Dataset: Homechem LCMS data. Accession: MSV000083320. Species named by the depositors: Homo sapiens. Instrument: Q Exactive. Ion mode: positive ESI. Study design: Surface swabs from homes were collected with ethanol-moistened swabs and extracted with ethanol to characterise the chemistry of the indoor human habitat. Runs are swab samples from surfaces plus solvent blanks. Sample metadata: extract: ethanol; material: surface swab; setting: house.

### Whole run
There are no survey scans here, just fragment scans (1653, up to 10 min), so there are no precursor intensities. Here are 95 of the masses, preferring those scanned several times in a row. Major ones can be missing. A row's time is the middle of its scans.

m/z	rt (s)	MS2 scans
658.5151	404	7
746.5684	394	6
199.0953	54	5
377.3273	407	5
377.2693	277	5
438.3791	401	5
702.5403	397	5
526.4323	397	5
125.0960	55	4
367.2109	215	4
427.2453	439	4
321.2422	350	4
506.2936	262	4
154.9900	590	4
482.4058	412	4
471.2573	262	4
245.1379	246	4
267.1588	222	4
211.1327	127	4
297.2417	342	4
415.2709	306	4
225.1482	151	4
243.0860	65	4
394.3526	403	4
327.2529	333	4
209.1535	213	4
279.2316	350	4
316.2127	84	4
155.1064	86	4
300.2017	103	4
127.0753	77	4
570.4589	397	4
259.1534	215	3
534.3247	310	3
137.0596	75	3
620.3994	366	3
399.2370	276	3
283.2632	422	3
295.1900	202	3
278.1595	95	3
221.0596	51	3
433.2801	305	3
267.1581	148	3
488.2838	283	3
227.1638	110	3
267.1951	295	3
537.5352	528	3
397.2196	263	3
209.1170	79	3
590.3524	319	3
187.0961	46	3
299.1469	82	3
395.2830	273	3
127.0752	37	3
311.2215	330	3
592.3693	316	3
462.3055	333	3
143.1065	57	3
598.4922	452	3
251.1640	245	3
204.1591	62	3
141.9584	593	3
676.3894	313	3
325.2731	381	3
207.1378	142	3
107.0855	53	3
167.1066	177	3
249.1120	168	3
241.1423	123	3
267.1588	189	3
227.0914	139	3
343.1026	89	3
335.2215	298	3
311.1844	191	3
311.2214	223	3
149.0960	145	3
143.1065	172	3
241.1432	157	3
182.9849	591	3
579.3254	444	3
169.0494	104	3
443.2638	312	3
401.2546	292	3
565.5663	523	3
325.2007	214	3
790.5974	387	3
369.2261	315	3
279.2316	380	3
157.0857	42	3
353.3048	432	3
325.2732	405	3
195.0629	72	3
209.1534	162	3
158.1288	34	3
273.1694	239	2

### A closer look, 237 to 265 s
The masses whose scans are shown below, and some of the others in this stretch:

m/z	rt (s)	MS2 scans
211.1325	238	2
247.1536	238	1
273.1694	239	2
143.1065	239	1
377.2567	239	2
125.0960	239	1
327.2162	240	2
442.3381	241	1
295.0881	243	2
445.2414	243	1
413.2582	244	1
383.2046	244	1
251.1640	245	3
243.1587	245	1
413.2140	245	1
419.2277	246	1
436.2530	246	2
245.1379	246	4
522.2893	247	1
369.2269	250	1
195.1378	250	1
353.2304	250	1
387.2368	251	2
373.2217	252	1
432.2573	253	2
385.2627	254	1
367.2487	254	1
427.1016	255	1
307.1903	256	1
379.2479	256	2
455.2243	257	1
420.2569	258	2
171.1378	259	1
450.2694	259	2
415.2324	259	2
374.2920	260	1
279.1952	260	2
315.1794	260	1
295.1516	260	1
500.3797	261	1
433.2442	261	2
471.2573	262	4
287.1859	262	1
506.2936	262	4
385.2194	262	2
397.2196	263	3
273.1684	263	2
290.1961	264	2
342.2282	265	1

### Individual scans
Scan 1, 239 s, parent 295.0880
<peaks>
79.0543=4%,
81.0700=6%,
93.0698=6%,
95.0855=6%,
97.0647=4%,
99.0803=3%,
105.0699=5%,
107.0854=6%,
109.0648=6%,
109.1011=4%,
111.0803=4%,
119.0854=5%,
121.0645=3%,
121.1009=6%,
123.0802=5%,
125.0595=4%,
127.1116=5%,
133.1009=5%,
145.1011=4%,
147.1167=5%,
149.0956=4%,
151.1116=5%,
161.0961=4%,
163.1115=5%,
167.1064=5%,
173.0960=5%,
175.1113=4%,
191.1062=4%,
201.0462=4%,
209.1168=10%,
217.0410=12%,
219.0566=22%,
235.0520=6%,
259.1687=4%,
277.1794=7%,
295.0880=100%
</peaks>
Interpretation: Losses from the precursor: C6H6 to 217.0410. By mass alone: 125.0595 C7H9O2+, 111.0803 C7H11O+, 109.0648 C7H9O+, 105.0699 C8H9+, 99.0803 C6H11O+, 97.0647 C6H9O+, 95.0855 C7H11+, 93.0698 C7H9+, 81.0700 C6H9+, 79.0543 C6H7+.

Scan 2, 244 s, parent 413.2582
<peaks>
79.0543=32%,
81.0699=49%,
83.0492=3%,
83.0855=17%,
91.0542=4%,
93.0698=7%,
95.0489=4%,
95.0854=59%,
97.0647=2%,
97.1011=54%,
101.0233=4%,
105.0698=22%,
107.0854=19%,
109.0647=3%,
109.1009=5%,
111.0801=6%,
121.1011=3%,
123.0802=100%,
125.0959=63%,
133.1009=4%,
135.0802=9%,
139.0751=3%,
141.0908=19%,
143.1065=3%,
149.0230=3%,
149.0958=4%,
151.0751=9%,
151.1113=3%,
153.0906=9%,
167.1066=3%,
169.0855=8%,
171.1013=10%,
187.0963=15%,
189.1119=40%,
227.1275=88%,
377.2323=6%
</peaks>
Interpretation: By mass alone: 141.0908 C8H13O2+, 107.0854 C8H11+, 105.0698 C8H9+, 97.1011 C7H13+, 95.0854 C7H11+, 93.0698 C7H9+, 83.0855 C6H11+, 81.0699 C6H9+, 79.0543 C6H7+.

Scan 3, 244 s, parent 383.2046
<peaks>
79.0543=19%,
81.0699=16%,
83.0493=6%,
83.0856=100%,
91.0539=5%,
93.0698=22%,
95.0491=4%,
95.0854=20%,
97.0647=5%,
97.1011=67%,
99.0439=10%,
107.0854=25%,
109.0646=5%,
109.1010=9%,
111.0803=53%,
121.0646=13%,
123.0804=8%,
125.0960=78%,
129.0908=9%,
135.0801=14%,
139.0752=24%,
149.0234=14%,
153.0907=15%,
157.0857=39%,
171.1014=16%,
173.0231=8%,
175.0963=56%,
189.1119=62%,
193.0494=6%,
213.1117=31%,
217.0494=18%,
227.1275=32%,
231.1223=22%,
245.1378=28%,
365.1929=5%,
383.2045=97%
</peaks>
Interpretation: Ion formula probably C18H32NaO7+. This spectrum alone may not be enough to confirm it. Confidence 0.53.
Possible structures for C18H32O7 [M+Na]+ (probability):
- Tributyl citrate, CCCCOC(=O)CC(O)(CC(=O)OCCCC)C(=O)OCCCC (0.26)
- tris(2-methylpropyl) 2-hydroxypropane-1,2,3-tricarboxylate, CC(C)COC(=O)CC(O)(CC(=O)OCC(C)C)C(=O)OCC(C)C (0.04)
- dibutyl 2-(1-butylperoxyethenyl)-2-hydroxybutanedioate, C=C(OOCCCC)C(O)(CC(=O)OCCCC)C(=O)OCCCC (0.04)
- none of these (0.66)
Peaks:
- 383.2045 precursor
- 365.1929 C18H30NaO6+ (H2O lost)
- 245.1378 C12H21O5+
- 231.1223 C11H19O5+
- 227.1275 C12H19O4+
- 213.1117 C11H17O4+
- 193.0494 C10H9O4+
- 189.1119 C9H17O4+
- 175.0963 C8H15O4+
- 171.1014 C9H15O3+
- 157.0857 C8H13O3+
- 153.0907 C9H13O2+
- 149.0234 C8H5O3+
- 139.0752 C8H11O2+
- 129.0908 C7H13O2+
- 121.0646 C8H9O+
- 111.0803 C7H11O+
- 109.1010 C8H13+
- 109.0646 C7H9O+
- 107.0854 C8H11+
- 99.0439 C5H7O2+
- 97.1011 C7H13+
- 97.0647 C6H9O+
- 95.0854 C7H11+
- 95.0491 C6H7O+
- 93.0698 C7H9+
- 91.0539 C7H7+
- 83.0856 C6H11+
- 83.0493 C5H7O+
- 81.0699 C6H9+
- 79.0543 C6H7+

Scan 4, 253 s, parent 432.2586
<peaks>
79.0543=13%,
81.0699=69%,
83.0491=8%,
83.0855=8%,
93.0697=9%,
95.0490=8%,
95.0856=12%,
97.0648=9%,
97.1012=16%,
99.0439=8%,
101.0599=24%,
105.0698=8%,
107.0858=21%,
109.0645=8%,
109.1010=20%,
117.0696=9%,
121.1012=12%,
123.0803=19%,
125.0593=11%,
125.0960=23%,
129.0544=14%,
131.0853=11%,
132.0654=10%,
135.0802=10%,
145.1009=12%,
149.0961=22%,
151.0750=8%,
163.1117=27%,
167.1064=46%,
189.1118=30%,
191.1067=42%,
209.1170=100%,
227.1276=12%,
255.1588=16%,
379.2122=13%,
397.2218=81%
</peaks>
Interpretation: Likely formula C21H34O8 ([M+NH4]+, ion C21H38NO8+). A better scan would help confirm this. Confidence 0.93.
Peaks:
- 397.2218 C21H33O7+ (H2O + NH3 lost)
- 379.2122 C21H31O6+ (2 H2O + NH3 lost)
- 255.1588 C14H23O4+
- 227.1276 C12H19O4+
- 209.1170 C12H17O3+
- 191.1067 C12H15O2+
- 189.1118 C9H17O4+
- 167.1064 C10H15O2+
- 163.1117 C11H15O+
- 151.0750 C9H11O2+
- 149.0961 C10H13O+
- 145.1009 C11H13+
- 131.0853 C10H11+
- 129.0544 C6H9O3+
- 125.0593 C7H9O2+
- 117.0696 C9H9+
- 109.1010 C8H13+
- 109.0645 C7H9O+
- 107.0858 C8H11+
- 105.0698 C8H9+
- 101.0599 C5H9O2+
- 99.0439 C5H7O2+
- 97.1012 C7H13+
- 97.0648 C6H9O+
- 95.0856 C7H11+
- 95.0490 C6H7O+
- 93.0697 C7H9+
- 83.0855 C6H11+
- 83.0491 C5H7O+
- 81.0699 C6H9+
- 79.0543 C6H7+

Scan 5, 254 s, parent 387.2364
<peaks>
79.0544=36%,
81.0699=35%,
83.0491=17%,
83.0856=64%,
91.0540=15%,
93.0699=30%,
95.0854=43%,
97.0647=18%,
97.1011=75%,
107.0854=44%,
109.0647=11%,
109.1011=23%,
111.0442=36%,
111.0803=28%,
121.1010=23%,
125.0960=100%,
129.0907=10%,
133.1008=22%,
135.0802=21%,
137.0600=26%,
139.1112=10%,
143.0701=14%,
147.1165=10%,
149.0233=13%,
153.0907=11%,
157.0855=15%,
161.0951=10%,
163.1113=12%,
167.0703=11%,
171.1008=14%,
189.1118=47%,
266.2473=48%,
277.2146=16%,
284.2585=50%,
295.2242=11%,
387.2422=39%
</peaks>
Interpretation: Likely formula C20H34O7 ([M+H]+, ion C20H35O7+). Confidence 0.89.
Possible structures for C20H34O7 [M+H]+ (probability):
- CCOC(=O)CCCCCCCC(=O)OC(=O)CCCCCCCC(=O)O (in silico) (0.14)
- none of these (0.86)
Peaks:
- 189.1118 C9H17O4+
- 171.1008 C9H15O3+
- 167.0703 C9H11O3+
- 163.1113 C11H15O+
- 161.0951 C11H13O+
- 157.0855 C8H13O3+
- 153.0907 C9H13O2+
- 149.0233 C8H5O3+
- 147.1165 C11H15+
- 143.0701 C7H11O3+
- 139.1112 C9H15O+
- 137.0600 C8H9O2+
- 133.1008 C10H13+
- 129.0907 C7H13O2+
- 111.0803 C7H11O+
- 111.0442 C6H7O2+
- 109.1011 C8H13+
- 109.0647 C7H9O+
- 107.0854 C8H11+
- 97.1011 C7H13+
- 97.0647 C6H9O+
- 95.0854 C7H11+
- 93.0699 C7H9+
- 91.0540 C7H7+
- 83.0856 C6H11+
- 83.0491 C5H7O+
- 81.0699 C6H9+
- 79.0544 C6H7+

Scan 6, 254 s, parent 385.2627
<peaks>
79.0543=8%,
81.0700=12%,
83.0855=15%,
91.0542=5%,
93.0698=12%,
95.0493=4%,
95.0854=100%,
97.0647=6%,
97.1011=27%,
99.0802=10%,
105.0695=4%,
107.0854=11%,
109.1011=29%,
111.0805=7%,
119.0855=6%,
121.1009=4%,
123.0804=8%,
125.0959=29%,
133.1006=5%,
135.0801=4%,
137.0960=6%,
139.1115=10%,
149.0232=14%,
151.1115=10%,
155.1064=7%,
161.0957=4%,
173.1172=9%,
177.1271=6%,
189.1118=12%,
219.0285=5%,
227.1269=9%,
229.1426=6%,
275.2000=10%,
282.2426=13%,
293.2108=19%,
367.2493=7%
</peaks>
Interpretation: Formula candidates: C19H37N4O2S+, score 0.14. By mass alone: 173.1172 C9H17O3+, 155.1064 C9H15O2+, 151.1115 C10H15O+, 139.1115 C9H15O+, 137.0960 C9H13O+, 119.0855 C9H11+, 111.0805 C7H11O+, 109.1011 C8H13+, 107.0854 C8H11+, 99.0802 C6H11O+, 97.1011 C7H13+, 97.0647 C6H9O+, 95.0854 C7H11+, 93.0698 C7H9+, 91.0542 C7H7+, 83.0855 C6H11+, 81.0700 C6H9+, 79.0543 C6H7+.

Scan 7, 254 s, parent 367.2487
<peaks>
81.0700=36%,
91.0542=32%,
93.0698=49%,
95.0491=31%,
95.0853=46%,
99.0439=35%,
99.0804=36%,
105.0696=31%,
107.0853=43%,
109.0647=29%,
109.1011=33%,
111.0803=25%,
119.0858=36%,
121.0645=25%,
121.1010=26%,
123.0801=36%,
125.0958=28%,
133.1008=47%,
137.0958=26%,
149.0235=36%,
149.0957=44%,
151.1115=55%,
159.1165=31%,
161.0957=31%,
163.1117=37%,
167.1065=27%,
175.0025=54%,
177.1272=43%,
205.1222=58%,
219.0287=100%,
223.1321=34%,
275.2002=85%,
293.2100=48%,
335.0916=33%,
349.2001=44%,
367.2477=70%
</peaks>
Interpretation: Likely formula C21H34O5 ([M+H]+, ion C21H35O5+). A better scan would help confirm this. Confidence 0.80.
Peaks:
- 367.2477 precursor
- 293.2100 C18H29O3+ (C3H6O2 lost)
- 275.2002 C18H27O2+ (C3H8O3 lost)
- 223.1321 C13H19O3+
- 205.1222 C13H17O2+
- 177.1272 C12H17O+
- 167.1065 C10H15O2+
- 163.1117 C11H15O+
- 161.0957 C11H13O+
- 159.1165 C12H15+
- 151.1115 C10H15O+
- 149.0957 C10H13O+
- 149.0235 C8H5O3+
- 137.0958 C9H13O+
- 133.1008 C10H13+
- 121.0645 C8H9O+
- 119.0858 C9H11+
- 111.0803 C7H11O+
- 109.1011 C8H13+
- 109.0647 C7H9O+
- 107.0853 C8H11+
- 105.0696 C8H9+
- 99.0804 C6H11O+
- 99.0439 C5H7O2+
- 95.0853 C7H11+
- 95.0491 C6H7O+
- 93.0698 C7H9+
- 91.0542 C7H7+
- 81.0700 C6H9+

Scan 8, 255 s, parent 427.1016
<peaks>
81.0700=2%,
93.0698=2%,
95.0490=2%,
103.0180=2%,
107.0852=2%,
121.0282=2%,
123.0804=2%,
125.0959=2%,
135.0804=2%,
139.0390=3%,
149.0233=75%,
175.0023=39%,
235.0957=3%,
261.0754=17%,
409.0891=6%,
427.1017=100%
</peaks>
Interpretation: Tentatively CC(C)(COC(=O)c1ccc(C(=O)O)cc1)COC(=O)c1ccc2c(c1)C(=O)OC2=O or a related isomer (C22H18O9, [M+H]+). Confidence 0.51.
Possible structures for C22H18O9 [M+H]+ (probability):
- CC(C)(COC(=O)c1ccc(C(=O)O)cc1)COC(=O)c1ccc2c(c1)C(=O)OC2=O (0.26)
- none of these (0.74)
Peaks:
- 427.1017 precursor
- 261.0754 C14H13O5+
- 149.0233 C8H5O3+
- 139.0390 C7H7O3+

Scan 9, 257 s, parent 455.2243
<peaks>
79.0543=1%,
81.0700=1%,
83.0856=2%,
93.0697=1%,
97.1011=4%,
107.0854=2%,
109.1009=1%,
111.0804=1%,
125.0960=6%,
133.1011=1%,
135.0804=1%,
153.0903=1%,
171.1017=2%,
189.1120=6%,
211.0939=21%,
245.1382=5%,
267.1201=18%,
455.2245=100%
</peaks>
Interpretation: Ion formula probably C21H36NaO9+.
Peaks:
- 455.2245 precursor
- 267.1201 C12H20NaO5+
- 245.1382 C12H21O5+
- 211.0939 C9H16NaO4+
- 189.1120 C9H17O4+
- 171.1017 C9H15O3+
- 107.0854 C8H11+
- 97.1011 C7H13+
- 83.0856 C6H11+

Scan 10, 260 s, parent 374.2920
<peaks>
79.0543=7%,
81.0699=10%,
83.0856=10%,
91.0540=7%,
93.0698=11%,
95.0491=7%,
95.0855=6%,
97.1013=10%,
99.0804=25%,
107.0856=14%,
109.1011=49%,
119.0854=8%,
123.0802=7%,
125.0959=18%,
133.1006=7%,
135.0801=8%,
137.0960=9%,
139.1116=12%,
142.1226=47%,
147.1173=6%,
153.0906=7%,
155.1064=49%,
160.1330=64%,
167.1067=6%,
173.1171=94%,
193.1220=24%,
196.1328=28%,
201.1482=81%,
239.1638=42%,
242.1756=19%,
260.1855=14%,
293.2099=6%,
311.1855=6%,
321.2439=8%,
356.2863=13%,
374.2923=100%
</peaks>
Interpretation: By mass alone: 173.1171 C9H17O3+, 160.1330 C8H18NO2+, 155.1064 C9H15O2+, 147.1173 C11H15+, 142.1226 C8H16NO+, 139.1116 C9H15O+, 137.0960 C9H13O+, 133.1006 C10H13+, 119.0854 C9H11+, 109.1011 C8H13+, 107.0856 C8H11+, 99.0804 C6H11O+, 97.1013 C7H13+, 95.0855 C7H11+, 95.0491 C6H7O+, 93.0698 C7H9+, 91.0540 C7H7+, 83.0856 C6H11+, 81.0699 C6H9+, 79.0543 C6H7+.

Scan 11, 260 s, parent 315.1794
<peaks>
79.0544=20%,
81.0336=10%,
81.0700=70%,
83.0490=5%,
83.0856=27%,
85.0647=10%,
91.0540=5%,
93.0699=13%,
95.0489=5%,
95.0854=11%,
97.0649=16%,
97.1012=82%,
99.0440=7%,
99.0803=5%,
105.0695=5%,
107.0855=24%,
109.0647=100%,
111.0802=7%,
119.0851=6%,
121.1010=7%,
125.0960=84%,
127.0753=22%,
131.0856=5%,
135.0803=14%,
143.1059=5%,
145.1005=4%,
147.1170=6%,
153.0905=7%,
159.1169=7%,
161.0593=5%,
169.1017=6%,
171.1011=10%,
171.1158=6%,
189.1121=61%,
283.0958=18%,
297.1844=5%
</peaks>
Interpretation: Likely formula C16H26O6 ([M+H]+, ion C16H27O6+). Confidence 0.83.
Peaks:
- 189.1121 C9H17O4+
- 171.1158 C13H15+
- 171.1011 C9H15O3+
- 169.1017 C13H13+
- 161.0593 C10H9O2+
- 159.1169 C12H15+
- 153.0905 C9H13O2+
- 147.1170 C11H15+
- 145.1005 C11H13+
- 143.1059 C8H15O2+
- 131.0856 C10H11+
- 127.0753 C7H11O2+
- 119.0851 C9H11+
- 111.0802 C7H11O+
- 109.0647 C7H9O+
- 107.0855 C8H11+
- 105.0695 C8H9+
- 99.0803 C6H11O+
- 99.0440 C5H7O2+
- 97.1012 C7H13+
- 97.0649 C6H9O+
- 95.0854 C7H11+
- 95.0489 C6H7O+
- 93.0699 C7H9+
- 91.0540 C7H7+
- 85.0647 C5H9O+
- 83.0856 C6H11+
- 83.0490 C5H7O+
- 81.0700 C6H9+
- 81.0336 C5H5O+
- 79.0544 C6H7+

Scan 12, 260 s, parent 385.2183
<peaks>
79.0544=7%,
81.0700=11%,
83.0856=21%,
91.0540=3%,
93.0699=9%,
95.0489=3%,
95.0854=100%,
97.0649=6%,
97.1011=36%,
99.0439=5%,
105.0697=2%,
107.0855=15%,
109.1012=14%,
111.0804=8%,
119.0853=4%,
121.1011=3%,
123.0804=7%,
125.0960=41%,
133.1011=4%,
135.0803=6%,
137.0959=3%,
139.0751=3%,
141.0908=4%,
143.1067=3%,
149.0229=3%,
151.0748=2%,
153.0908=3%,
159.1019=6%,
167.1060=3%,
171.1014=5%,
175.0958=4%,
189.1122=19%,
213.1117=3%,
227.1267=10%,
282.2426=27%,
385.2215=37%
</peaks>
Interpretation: Formula candidates: C18H34NaO7+, score 0.10. By mass alone: 159.1019 C8H15O3+, 111.0804 C7H11O+, 109.1012 C8H13+, 107.0855 C8H11+, 97.1011 C7H13+, 97.0649 C6H9O+, 95.0854 C7H11+, 93.0699 C7H9+, 83.0856 C6H11+, 81.0700 C6H9+, 79.0544 C6H7+.

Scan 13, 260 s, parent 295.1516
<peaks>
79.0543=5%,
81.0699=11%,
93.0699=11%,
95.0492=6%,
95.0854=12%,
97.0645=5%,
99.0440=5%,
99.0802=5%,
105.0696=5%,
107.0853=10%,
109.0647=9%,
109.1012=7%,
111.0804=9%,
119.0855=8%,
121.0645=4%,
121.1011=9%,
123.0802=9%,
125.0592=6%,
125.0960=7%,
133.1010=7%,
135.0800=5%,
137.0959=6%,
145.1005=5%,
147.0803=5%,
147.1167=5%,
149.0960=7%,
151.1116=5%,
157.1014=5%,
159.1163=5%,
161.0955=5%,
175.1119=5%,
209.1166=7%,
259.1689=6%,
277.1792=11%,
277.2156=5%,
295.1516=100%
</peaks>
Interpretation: Ion formula probably C14H24NaO5+. A better scan would help confirm this. Confidence 0.70.
Peaks:
- 295.1516 precursor
- 209.1166 C12H17O3+
- 175.1119 C12H15O+
- 161.0955 C11H13O+
- 159.1163 C12H15+
- 157.1014 C12H13+
- 151.1116 C10H15O+
- 149.0960 C10H13O+
- 147.1167 C11H15+
- 147.0803 C10H11O+
- 145.1005 C11H13+
- 137.0959 C9H13O+
- 133.1010 C10H13+
- 125.0592 C7H9O2+
- 121.0645 C8H9O+
- 119.0855 C9H11+
- 111.0804 C7H11O+
- 109.1012 C8H13+
- 109.0647 C7H9O+
- 107.0853 C8H11+
- 105.0696 C8H9+
- 99.0802 C6H11O+
- 99.0440 C5H7O2+
- 97.0645 C6H9O+
- 95.0854 C7H11+
- 95.0492 C6H7O+
- 93.0699 C7H9+
- 81.0699 C6H9+
- 79.0543 C6H7+

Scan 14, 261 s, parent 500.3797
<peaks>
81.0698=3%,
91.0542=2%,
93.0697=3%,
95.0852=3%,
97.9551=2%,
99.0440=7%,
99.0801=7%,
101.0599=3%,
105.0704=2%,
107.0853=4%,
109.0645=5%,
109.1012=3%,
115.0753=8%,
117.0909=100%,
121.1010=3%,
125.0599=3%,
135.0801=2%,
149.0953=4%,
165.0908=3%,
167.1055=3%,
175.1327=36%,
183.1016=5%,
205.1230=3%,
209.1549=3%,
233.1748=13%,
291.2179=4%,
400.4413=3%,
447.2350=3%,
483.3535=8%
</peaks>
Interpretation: Likely PPG (8), CC(O)COC(C)COC(C)COC(C)COC(C)COC(C)COC(C)COC(C)CO (C24H50O9, [M+NH4]+). Confidence 0.74.
Possible structures for C24H50O9 [M+NH4]+ (probability):
- PPG (8), CC(O)COC(C)COC(C)COC(C)COC(C)COC(C)COC(C)COC(C)CO (0.74)
- OCCCOCCCOCCCOCCCOCCCOCCCOCCCOCCCO (0.05)
- CC(O)COC(C)COC(C)COC(C)COCC(C)OCC(C)OCC(C)OCC(C)O (0.04)
- none of these (0.17)
Peaks:
- 483.3535 C24H51O9+ (NH3 lost)
- 233.1748 C12H25O4+
- 183.1016 C10H15O3+
- 175.1327 C9H19O3+
- 149.0953 C10H13O+
- 117.0909 C6H13O2+
- 115.0753 C6H11O2+
- 109.0645 C7H9O+
- 107.0853 C8H11+
- 99.0801 C6H11O+
- 99.0440 C5H7O2+

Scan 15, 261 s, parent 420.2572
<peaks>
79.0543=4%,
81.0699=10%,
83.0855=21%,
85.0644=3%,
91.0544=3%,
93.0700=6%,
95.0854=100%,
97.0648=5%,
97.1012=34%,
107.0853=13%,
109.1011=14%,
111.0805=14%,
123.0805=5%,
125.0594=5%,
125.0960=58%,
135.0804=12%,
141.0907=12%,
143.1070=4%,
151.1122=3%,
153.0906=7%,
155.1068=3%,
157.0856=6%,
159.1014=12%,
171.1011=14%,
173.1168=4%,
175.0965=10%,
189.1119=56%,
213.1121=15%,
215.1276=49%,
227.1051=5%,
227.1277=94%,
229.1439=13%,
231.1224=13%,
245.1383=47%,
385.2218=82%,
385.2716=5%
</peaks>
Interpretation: Ion formula probably C20H38NO8+.
Peaks:
- 385.2218 C20H33O7+ (H2O + NH3 lost)
- 245.1383 C12H21O5+
- 231.1224 C11H19O5+
- 229.1439 C12H21O4+
- 227.1277 C12H19O4+
- 215.1276 C11H19O4+
- 213.1121 C11H17O4+
- 189.1119 C9H17O4+
- 175.0965 C8H15O4+
- 171.1011 C9H15O3+
- 159.1014 C8H15O3+
- 157.0856 C8H13O3+
- 153.0906 C9H13O2+
- 141.0907 C8H13O2+
- 125.0594 C7H9O2+
- 111.0805 C7H11O+
- 109.1011 C8H13+
- 107.0853 C8H11+
- 97.1012 C7H13+
- 97.0648 C6H9O+
- 95.0854 C7H11+
- 93.0700 C7H9+
- 83.0855 C6H11+
- 81.0699 C6H9+

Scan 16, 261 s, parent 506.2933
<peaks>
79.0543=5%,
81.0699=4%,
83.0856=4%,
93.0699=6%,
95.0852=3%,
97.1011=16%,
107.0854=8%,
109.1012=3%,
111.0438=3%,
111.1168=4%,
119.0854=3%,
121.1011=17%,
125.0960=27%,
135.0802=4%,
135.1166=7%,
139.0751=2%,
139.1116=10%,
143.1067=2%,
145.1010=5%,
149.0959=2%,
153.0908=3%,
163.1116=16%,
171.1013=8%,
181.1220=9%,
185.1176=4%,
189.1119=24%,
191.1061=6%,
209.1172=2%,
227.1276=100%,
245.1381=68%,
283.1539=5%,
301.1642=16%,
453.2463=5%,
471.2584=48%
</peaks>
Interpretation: Ion formula probably C24H44NO10+. Confidence 0.88.
Peaks:
- 471.2584 C24H39O9+ (H2O + NH3 lost)
- 453.2463 C24H37O8+ (2 H2O + NH3 lost)
- 301.1642 C15H25O6+
- 283.1539 C15H23O5+
- 245.1381 C12H21O5+
- 227.1276 C12H19O4+
- 191.1061 C12H15O2+
- 189.1119 C9H17O4+
- 185.1176 C10H17O3+
- 181.1220 C11H17O2+
- 171.1013 C9H15O3+
- 163.1116 C11H15O+
- 145.1010 C11H13+
- 139.1116 C9H15O+
- 135.1166 C10H15+
- 107.0854 C8H11+
- 97.1011 C7H13+
- 93.0699 C7H9+
- 81.0699 C6H9+
- 79.0543 C6H7+

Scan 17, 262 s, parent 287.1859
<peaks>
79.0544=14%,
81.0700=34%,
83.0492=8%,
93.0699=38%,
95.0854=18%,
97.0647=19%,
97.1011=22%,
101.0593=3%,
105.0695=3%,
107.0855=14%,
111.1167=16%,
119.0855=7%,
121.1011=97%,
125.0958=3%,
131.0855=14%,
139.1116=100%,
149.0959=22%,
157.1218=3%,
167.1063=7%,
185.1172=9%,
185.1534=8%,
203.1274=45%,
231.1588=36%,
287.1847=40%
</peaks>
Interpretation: Likely formula C15H26O5 ([M+H]+, ion C15H27O5+). Confidence 0.85.
Peaks:
- 287.1847 precursor
- 231.1588 C12H23O4+ (C3H4O lost)
- 203.1274 C10H19O4+ (C5H8O lost)
- 185.1534 C11H21O2+
- 185.1172 C10H17O3+
- 167.1063 C10H15O2+
- 149.0959 C10H13O+
- 139.1116 C9H15O+
- 131.0855 C10H11+
- 119.0855 C9H11+
- 111.1167 C8H15+
- 107.0855 C8H11+
- 97.1011 C7H13+
- 97.0647 C6H9O+
- 95.0854 C7H11+
- 93.0699 C7H9+
- 83.0492 C5H7O+
- 81.0700 C6H9+
- 79.0544 C6H7+

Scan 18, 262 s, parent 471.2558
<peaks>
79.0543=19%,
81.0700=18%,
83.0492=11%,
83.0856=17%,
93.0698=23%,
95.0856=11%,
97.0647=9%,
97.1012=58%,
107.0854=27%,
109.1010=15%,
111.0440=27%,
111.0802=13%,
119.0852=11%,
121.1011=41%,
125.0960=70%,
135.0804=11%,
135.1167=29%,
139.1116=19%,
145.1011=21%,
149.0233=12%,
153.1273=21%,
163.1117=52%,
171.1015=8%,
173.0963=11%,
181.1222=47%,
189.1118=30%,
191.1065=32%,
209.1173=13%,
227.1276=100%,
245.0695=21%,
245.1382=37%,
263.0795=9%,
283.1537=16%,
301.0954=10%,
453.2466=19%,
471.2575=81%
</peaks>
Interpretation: Likely formula C24H38O9 ([M+H]+, ion C24H39O9+). Confidence 0.78.
Peaks:
- 471.2575 precursor
- 453.2466 C24H37O8+ (H2O lost)
- 283.1537 C15H23O5+
- 245.1382 C12H21O5+
- 227.1276 C12H19O4+
- 209.1173 C12H17O3+
- 191.1065 C12H15O2+
- 189.1118 C9H17O4+
- 181.1222 C11H17O2+
- 173.0963 C12H13O+
- 171.1015 C9H15O3+
- 163.1117 C11H15O+
- 153.1273 C10H17O+
- 149.0233 C8H5O3+
- 145.1011 C11H13+
- 139.1116 C9H15O+
- 135.1167 C10H15+
- 119.0852 C9H11+
- 111.0802 C7H11O+
- 111.0440 C6H7O2+
- 109.1010 C8H13+
- 107.0854 C8H11+
- 97.1012 C7H13+
- 97.0647 C6H9O+
- 95.0856 C7H11+
- 93.0698 C7H9+
- 83.0856 C6H11+
- 83.0492 C5H7O+
- 81.0700 C6H9+
- 79.0543 C6H7+

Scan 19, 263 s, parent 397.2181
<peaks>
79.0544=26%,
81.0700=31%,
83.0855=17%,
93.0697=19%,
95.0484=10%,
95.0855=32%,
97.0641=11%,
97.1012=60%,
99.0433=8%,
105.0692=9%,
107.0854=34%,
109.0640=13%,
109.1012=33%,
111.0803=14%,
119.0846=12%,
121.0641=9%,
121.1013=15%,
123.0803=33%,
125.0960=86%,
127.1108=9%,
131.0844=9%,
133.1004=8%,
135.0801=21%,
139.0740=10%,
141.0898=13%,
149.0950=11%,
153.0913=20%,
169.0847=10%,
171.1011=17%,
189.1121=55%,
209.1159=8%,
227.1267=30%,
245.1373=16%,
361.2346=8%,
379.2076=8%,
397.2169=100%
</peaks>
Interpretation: By mass alone: 153.0913 C9H13O2+, 133.1004 C10H13+, 111.0803 C7H11O+, 109.1012 C8H13+, 107.0854 C8H11+, 105.0692 C8H9+, 97.1012 C7H13+, 95.0855 C7H11+, 93.0697 C7H9+, 83.0855 C6H11+, 81.0700 C6H9+, 79.0544 C6H7+.

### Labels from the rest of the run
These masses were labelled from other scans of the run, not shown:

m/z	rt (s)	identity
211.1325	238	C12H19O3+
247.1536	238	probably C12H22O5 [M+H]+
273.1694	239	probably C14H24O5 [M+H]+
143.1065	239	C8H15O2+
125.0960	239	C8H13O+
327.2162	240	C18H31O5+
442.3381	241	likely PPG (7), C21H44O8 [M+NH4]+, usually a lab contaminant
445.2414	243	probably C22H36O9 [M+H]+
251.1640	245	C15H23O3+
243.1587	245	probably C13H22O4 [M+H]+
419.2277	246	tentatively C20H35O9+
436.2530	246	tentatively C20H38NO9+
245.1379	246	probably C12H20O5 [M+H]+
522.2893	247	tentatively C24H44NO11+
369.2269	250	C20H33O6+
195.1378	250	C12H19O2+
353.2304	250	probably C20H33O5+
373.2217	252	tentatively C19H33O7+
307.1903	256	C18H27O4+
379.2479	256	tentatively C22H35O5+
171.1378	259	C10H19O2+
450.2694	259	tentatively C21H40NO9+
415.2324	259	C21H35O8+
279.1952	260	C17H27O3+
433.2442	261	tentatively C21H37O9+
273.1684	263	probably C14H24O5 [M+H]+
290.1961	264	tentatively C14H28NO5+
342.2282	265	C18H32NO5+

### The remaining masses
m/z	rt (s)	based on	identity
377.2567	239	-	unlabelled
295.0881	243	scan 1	unlabelled
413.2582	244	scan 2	unlabelled
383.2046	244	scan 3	tentatively C18H32NaO7+
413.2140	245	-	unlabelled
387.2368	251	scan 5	probably C20H34O7 [M+H]+
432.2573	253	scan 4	probably C21H34O8 [M+NH4]+
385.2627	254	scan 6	unlabelled
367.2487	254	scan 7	probably C21H34O5 [M+H]+
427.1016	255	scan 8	tentatively CC(C)(COC(=O)c1ccc(C(=O)O)cc1)COC(=O)c1ccc2c(c1)C(=O)OC2=O or an isomer, C22H18O9 [M+H]+
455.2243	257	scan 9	tentatively C21H36NaO9+
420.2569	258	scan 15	tentatively C20H38NO8+
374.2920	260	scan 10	unlabelled
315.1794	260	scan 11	probably C16H26O6 [M+H]+
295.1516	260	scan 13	tentatively C14H24NaO5+
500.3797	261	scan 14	likely PPG (8), C24H50O9 [M+NH4]+, usually a lab contaminant
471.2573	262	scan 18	probably C24H38O9 [M+H]+
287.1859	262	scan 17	probably C15H26O5 [M+H]+
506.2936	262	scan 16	tentatively C24H44NO10+
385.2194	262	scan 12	unlabelled
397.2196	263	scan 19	unlabelled